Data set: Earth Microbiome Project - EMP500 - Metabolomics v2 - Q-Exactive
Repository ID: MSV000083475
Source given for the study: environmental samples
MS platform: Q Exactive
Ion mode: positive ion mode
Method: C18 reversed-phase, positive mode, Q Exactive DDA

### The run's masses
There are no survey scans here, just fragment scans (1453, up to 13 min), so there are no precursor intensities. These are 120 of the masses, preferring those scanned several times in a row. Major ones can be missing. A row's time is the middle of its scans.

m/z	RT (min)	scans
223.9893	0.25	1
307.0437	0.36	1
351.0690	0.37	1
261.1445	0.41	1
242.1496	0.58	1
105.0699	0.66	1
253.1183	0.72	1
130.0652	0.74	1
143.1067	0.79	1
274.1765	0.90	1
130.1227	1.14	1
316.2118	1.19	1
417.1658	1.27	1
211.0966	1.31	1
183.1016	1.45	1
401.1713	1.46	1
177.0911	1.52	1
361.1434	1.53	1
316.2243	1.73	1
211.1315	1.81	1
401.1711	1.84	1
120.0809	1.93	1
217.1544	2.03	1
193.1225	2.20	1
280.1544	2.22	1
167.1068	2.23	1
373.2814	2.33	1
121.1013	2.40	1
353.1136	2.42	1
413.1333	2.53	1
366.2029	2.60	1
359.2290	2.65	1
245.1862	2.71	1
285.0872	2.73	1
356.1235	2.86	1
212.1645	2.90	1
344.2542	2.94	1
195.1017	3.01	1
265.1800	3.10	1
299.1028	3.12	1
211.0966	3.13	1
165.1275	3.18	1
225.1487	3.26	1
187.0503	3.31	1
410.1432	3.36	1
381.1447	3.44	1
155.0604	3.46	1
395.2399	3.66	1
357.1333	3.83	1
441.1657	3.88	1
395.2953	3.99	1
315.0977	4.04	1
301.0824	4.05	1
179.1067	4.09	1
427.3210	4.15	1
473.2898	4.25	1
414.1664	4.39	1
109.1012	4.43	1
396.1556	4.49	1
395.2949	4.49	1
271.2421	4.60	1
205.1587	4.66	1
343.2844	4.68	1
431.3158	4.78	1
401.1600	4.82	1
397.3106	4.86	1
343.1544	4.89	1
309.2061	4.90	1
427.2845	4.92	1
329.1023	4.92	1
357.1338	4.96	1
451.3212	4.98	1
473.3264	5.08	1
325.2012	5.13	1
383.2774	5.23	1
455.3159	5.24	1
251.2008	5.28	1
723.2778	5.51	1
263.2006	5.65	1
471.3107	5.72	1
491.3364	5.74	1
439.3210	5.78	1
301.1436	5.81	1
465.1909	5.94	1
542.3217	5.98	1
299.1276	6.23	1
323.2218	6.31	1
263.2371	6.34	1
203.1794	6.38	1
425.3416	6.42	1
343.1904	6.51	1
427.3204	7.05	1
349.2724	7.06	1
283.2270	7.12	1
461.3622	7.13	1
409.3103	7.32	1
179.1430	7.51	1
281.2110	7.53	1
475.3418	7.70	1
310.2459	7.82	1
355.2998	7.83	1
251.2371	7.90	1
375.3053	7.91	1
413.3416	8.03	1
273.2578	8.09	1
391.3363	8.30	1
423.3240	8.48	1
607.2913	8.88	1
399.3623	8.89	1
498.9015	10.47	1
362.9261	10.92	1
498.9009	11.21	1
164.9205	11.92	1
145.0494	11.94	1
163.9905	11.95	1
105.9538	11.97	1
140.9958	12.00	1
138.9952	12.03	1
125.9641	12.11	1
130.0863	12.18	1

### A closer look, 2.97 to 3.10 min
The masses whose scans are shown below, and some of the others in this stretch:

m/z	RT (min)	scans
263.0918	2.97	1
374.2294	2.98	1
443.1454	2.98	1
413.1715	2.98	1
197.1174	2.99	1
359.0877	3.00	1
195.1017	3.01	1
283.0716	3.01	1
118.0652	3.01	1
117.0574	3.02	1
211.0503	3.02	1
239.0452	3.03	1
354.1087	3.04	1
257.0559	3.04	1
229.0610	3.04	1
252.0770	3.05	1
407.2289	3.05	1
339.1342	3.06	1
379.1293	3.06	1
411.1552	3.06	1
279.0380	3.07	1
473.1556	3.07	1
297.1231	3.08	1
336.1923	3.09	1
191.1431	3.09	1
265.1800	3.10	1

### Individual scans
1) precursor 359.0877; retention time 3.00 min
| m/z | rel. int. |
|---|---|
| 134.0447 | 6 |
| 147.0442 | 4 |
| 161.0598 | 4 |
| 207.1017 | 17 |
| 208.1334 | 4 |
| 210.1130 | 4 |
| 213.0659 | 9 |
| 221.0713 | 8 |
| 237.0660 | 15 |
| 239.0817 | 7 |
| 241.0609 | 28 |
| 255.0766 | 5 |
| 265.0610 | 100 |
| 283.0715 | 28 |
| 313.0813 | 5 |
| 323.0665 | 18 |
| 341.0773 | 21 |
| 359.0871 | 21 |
Ion C17H15N2O7+, likely [M+H]+ of C17H14N2O7; structure open. Confidence 0.92.
Candidates for C17H14N2O7 [M+H]+, with the chance of each: O=C(O)COC(=O)CC(O)c1nc(C(=O)O)cc2c1[nH]c1ccccc12 (in silico) 0.19 | none of these 0.81
Assigned peaks: m/z 134.0447 C4H8NO4+ | m/z 147.0442 C9H7O2+ | m/z 161.0598 C10H9O2+ | m/z 213.0659 C12H9N2O2+ | m/z 221.0713 C14H9N2O+ | m/z 237.0660 C14H9N2O2+ | m/z 239.0817 C14H11N2O2+ | m/z 241.0609 C13H9N2O3+ | m/z 255.0766 C14H11N2O3+ | m/z 265.0610 C15H9N2O3+ | m/z 283.0715 C15H11N2O4+ | m/z 313.0813 C16H13N2O5+ | m/z 323.0665 C17H11N2O5+ | m/z 341.0773 C17H13N2O6+ | m/z 359.0871 precursor

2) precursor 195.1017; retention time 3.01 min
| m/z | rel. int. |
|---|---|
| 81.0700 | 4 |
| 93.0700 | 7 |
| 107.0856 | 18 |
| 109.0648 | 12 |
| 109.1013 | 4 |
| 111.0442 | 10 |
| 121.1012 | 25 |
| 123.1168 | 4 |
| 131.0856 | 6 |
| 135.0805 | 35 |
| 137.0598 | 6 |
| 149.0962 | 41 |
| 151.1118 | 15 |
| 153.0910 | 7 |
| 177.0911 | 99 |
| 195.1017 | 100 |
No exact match. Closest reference: Terrecyclic Acid, C=C1C(=O)CC2C3CCC(C(=O)O)C12CC3(C)C ([M+H]+ 249.1485), shifted by -54.0470 (-C4H6). Ion C11H15O3+, neutral C11H14O3. The scaffold is a hypothesis.
Assigned peaks: m/z 81.0700 C6H9+ | m/z 93.0700 C7H9+ | m/z 107.0856 C8H11+ | m/z 109.0648 C7H9O+ | m/z 111.0442 C6H7O2+ | m/z 131.0856 C10H11+ | m/z 135.0805 C9H11O+ | m/z 149.0962 C10H13O+ | m/z 153.0910 C9H13O2+ | m/z 177.0911 C11H13O2+ | m/z 195.1017 precursor

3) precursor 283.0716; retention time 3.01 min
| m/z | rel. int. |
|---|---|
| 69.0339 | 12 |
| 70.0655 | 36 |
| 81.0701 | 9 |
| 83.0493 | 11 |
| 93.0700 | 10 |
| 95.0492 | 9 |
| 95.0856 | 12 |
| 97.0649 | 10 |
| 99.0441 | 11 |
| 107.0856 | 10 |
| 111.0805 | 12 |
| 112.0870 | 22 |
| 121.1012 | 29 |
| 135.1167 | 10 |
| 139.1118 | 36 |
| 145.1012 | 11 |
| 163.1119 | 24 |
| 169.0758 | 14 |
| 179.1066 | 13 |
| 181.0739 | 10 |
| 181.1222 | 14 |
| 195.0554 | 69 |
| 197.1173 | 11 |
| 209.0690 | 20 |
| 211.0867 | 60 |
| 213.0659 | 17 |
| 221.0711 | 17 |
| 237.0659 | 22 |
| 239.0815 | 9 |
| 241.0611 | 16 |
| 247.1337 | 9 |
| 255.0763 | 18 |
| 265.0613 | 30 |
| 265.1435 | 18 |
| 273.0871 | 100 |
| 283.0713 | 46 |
Ion C15H11N2O4+, likely [M+H]+ of C15H10N2O4; structure open.

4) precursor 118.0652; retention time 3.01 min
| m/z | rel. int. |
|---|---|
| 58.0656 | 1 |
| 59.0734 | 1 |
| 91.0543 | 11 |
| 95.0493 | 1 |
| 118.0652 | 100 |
The ion is C8H8N+. Confidence 1.00.
Assigned peaks: m/z 91.0543 C7H7+ | m/z 118.0652 precursor

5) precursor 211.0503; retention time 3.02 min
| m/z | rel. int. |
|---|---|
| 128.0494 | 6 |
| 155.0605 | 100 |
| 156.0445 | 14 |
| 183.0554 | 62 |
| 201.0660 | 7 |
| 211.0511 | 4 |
The ion is C12H7N2O2+. Confidence 0.98.
Candidates, with the chance of each: Phanquinone, O=C1C(=O)c2ncccc2-c2cccnc21 as [M+H]+ 0.13 | phenazine-1,2,6-triol, Oc1ccc2nc3c(O)cccc3nc2c1O as [M+H-H2O]+ 0.05 | 1-hydroxy-9H-pyrido[3,4-b]indole-3-carboxylic acid, O=C(O)c1cc2c([nH]c3ccccc32)c(O)n1 as [M+H-H2O]+ 0.03 | none of these 0.79
Assigned peaks: m/z 128.0494 C9H6N+ | m/z 155.0605 C10H7N2+ | m/z 156.0445 C10H6NO+ | m/z 183.0554 C11H7N2O+ | m/z 211.0511 precursor

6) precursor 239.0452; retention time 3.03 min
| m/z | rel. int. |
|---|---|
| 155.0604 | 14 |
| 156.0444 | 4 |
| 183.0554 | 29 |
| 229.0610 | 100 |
Best ion formula, uncertain: C13H7N2O3+. Some main peaks are unassigned, so the spectrum may be mixed.

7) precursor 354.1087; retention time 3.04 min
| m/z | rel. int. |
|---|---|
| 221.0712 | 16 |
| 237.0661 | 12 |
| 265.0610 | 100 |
Ion C18H16N3O5+, likely [M+H]+ of C18H15N3O5; structure open. Confidence 0.89.
Candidates for C18H15N3O5 [M+H]+, with the chance of each: O=C(NCCO)C1c2c(O)cccc2-n2c(=O)c3ccccc3c(=O)n21 0.27 | O=C(O)CCNC(=O)c1ncc2cc(Oc3ccccn3)ccc2c1O 0.10 | none of these 0.63
Assigned peaks: m/z 221.0712 C14H9N2O+ | m/z 237.0661 C14H9N2O2+ | m/z 265.0610 C15H9N2O3+

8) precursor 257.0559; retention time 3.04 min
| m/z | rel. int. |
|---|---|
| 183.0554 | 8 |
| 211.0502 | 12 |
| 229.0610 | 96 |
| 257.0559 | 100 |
Ion C13H9N2O4+, likely [M+H]+ of C13H8N2O4; structure open. Confidence 0.96.
Candidates for C13H8N2O4 [M+H]+, with the chance of each: 9H-pyrido[3,4-b]indole-1,3-dicarboxylic acid, O=C(O)c1cc2c([nH]c3ccccc32)c(C(=O)O)n1 (in silico) 0.12 | Phenacein, O=C(O)c1cc(=O)cc2[nH]c3c(O)cccc3nc1-2 0.10 | none of these 0.78
Assigned peaks: m/z 183.0554 C11H7N2O+ | m/z 211.0502 C12H7N2O2+ | m/z 229.0610 C12H9N2O3+ | m/z 257.0559 precursor

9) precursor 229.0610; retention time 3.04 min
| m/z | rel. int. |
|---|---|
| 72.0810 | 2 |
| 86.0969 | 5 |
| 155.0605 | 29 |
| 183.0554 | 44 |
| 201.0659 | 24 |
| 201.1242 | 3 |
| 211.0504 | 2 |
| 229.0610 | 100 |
The ion is C12H9N2O3+. Confidence 1.00.
Assigned peaks: m/z 155.0605 C10H7N2+ | m/z 183.0554 C11H7N2O+ | m/z 201.0659 C11H9N2O2+ | m/z 211.0504 C12H7N2O2+ | m/z 229.0610 precursor

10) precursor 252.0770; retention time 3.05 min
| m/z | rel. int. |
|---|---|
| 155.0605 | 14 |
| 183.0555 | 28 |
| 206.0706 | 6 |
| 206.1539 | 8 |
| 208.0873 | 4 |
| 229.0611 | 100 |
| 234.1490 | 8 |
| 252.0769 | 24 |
The ion is C14H10N3O2+. Another ion of the same compound would help confirm this. Some main peaks are unassigned, so the spectrum may be mixed.

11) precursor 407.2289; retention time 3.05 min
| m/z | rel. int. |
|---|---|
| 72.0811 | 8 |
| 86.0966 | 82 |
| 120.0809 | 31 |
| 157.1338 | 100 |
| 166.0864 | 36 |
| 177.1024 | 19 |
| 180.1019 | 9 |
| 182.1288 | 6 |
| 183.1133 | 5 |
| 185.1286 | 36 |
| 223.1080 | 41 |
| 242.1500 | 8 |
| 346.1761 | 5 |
Ion C20H31N4O5+, likely [M+H]+ of C20H30N4O5; structure open. Confidence 1.00. Likely class: Polypeptides.
Candidates for C20H30N4O5 [M+H]+, with the chance of each: CC(C)CC(NC(=O)C(C)N)C(=O)NCC(=O)NC(Cc1ccccc1)C(=O)O (in silico) 0.15 | none of these 0.85
Assigned peaks: m/z 72.0811 C4H10N+ | m/z 86.0966 C5H12N+ | m/z 120.0809 C8H10N+ | m/z 157.1338 C8H17N2O+ | m/z 166.0864 C9H12NO2+ | m/z 177.1024 C10H13N2O+ | m/z 180.1019 C10H14NO2+ | m/z 182.1288 C9H16N3O+ | m/z 183.1133 C9H15N2O2+ | m/z 185.1286 C9H17N2O2+ | m/z 223.1080 C11H15N2O3+ | m/z 242.1500 C11H20N3O3+ | m/z 346.1761 C18H24N3O4+

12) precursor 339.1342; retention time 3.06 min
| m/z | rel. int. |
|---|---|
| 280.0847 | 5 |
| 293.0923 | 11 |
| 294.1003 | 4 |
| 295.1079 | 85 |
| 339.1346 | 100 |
Ion C19H19N2O4+, likely [M+H]+ of C19H18N2O4; structure open. Confidence 0.81.
Candidates for C19H18N2O4 [M+H]+, with the chance of each: Alamarine, COc1cc2c(cc1O)-c1cc3c(C(C)O)cncc3c(=O)n1CC2 0.17 | COc1ccc(NC2=C(NCCO)C(=O)c3ccccc3C2=O)cc1 0.08 | none of these 0.75
Assigned peaks: m/z 293.0923 C17H13N2O3+ | m/z 295.1079 C17H15N2O3+ | m/z 339.1346 precursor

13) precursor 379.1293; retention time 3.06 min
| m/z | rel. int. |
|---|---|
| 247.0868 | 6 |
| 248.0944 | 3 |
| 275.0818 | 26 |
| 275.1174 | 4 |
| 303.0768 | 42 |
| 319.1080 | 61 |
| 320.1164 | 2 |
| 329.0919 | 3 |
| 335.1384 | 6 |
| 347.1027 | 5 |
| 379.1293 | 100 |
The ion is C21H19N2O5+. Confidence 0.97.
Assigned peaks: m/z 247.0868 C16H11N2O+ | m/z 275.0818 C17H11N2O2+ | m/z 275.1174 C18H15N2O+ | m/z 303.0768 C18H11N2O3+ | m/z 319.1080 C19H15N2O3+ | m/z 329.0919 C20H13N2O3+ | m/z 335.1384 C20H19N2O3+ | m/z 347.1027 C20H15N2O4+ | m/z 379.1293 precursor

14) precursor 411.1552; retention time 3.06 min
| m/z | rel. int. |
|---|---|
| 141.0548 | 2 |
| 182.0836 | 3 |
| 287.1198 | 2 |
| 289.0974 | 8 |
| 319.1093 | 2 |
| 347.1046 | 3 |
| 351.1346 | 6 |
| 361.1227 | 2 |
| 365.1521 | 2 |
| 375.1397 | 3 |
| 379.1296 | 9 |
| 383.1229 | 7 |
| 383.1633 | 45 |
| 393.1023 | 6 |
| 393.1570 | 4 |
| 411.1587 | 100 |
Precursor loses C2H4 to 383.1229, CH4O to 379.1296, C2H4O2 to 351.1346. Low-mass fragments fit 141.0548 C7H9O3+. Formula: undetermined. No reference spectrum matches.

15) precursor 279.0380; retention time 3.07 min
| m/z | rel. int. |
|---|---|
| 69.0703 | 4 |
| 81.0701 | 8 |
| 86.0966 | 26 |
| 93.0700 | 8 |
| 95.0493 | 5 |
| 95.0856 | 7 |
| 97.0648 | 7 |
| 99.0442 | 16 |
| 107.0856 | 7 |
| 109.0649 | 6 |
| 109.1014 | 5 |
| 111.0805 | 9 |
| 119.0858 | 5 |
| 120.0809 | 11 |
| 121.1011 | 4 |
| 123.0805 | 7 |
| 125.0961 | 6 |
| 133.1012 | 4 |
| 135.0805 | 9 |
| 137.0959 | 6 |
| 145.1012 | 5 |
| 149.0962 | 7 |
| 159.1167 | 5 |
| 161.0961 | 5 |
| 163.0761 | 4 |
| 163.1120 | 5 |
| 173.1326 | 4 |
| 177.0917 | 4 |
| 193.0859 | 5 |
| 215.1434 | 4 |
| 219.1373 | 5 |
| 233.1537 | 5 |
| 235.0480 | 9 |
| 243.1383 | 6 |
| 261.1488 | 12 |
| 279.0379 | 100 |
Appears at about the same time as scan 8, and together they fit one molecule, C13H8N2O4, as [M+H]+ there and [M+Na]+ here. The ion is then C13H8N2NaO4+.

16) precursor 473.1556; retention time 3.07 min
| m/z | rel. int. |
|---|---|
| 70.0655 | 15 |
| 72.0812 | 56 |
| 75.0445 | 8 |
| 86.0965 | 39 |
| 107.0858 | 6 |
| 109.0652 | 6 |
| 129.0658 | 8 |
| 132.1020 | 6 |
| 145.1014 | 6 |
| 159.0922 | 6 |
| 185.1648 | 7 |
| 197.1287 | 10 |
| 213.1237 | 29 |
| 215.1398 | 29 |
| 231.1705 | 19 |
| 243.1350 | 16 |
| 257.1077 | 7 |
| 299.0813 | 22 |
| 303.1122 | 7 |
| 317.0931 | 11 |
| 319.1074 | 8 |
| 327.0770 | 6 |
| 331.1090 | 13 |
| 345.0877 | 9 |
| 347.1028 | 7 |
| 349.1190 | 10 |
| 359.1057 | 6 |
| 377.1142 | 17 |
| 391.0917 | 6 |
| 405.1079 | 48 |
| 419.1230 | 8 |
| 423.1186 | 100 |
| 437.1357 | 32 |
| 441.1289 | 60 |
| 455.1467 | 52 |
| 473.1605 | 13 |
Best ion formula, uncertain: C23H25N2O9+. Confidence 0.73.
Assigned peaks: m/z 70.0655 C4H8N+ | m/z 72.0812 C4H10N+ | m/z 75.0445 C3H7O2+ | m/z 86.0965 C5H12N+ | m/z 107.0858 C8H11+ | m/z 109.0652 C7H9O+ | m/z 129.0658 C5H9N2O2+ | m/z 132.1020 C6H14NO2+ | m/z 159.0922 C10H11N2+ | m/z 197.1287 C10H17N2O2+ | m/z 213.1237 C10H17N2O3+ | m/z 257.1077 C18H13N2+ | m/z 303.1122 C19H15N2O2+ | m/z 319.1074 C19H15N2O3+ | m/z 327.0770 C20H11N2O3+ | m/z 345.0877 C20H13N2O4+ | m/z 347.1028 C20H15N2O4+ | m/z 349.1190 C20H17N2O4+ | m/z 377.1142 C21H17N2O5+ | m/z 391.0917 C21H15N2O6+ | m/z 405.1079 C22H17N2O6+ | m/z 419.1230 C23H19N2O6+ | m/z 423.1186 C22H19N2O7+ | m/z 437.1357 C23H21N2O7+ | m/z 441.1289 C22H21N2O8+ | m/z 473.1605 precursor

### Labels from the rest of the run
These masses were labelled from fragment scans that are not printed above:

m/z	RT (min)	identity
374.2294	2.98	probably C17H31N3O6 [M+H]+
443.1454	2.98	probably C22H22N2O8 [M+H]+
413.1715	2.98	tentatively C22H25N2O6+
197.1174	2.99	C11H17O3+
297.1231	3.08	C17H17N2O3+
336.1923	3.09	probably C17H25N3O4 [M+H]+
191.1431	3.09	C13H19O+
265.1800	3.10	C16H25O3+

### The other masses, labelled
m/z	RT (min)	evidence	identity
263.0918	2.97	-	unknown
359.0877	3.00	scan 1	probably C17H14N2O7 [M+H]+
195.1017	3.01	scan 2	probably C11H14O3 [M+H]+
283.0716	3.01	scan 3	probably C15H10N2O4 [M+H]+
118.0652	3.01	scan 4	C8H8N+
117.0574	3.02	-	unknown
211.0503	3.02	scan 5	C12H7N2O2+
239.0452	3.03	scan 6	tentatively C13H7N2O3+ (the spectrum may be mixed)
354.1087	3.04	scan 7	probably C18H15N3O5 [M+H]+
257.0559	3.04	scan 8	probably C13H8N2O4 [M+H]+
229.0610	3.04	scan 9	C12H9N2O3+
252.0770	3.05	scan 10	probably C14H10N3O2+ (the spectrum may be mixed)
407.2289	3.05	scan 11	probably C20H30N4O5 [M+H]+
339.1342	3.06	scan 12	probably C19H18N2O4 [M+H]+
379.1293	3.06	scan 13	C21H19N2O5+
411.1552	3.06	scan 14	unknown
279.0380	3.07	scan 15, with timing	probably [M+Na]+ of the molecule that gives 257.0559 (C13H8N2O4)
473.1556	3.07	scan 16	tentatively C23H25N2O9+

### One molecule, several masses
- At 3.04 min, 2 masses probably come from one molecule, C13H8N2O4: 257.0559 [M+H]+ and 279.0380 [M+Na]+.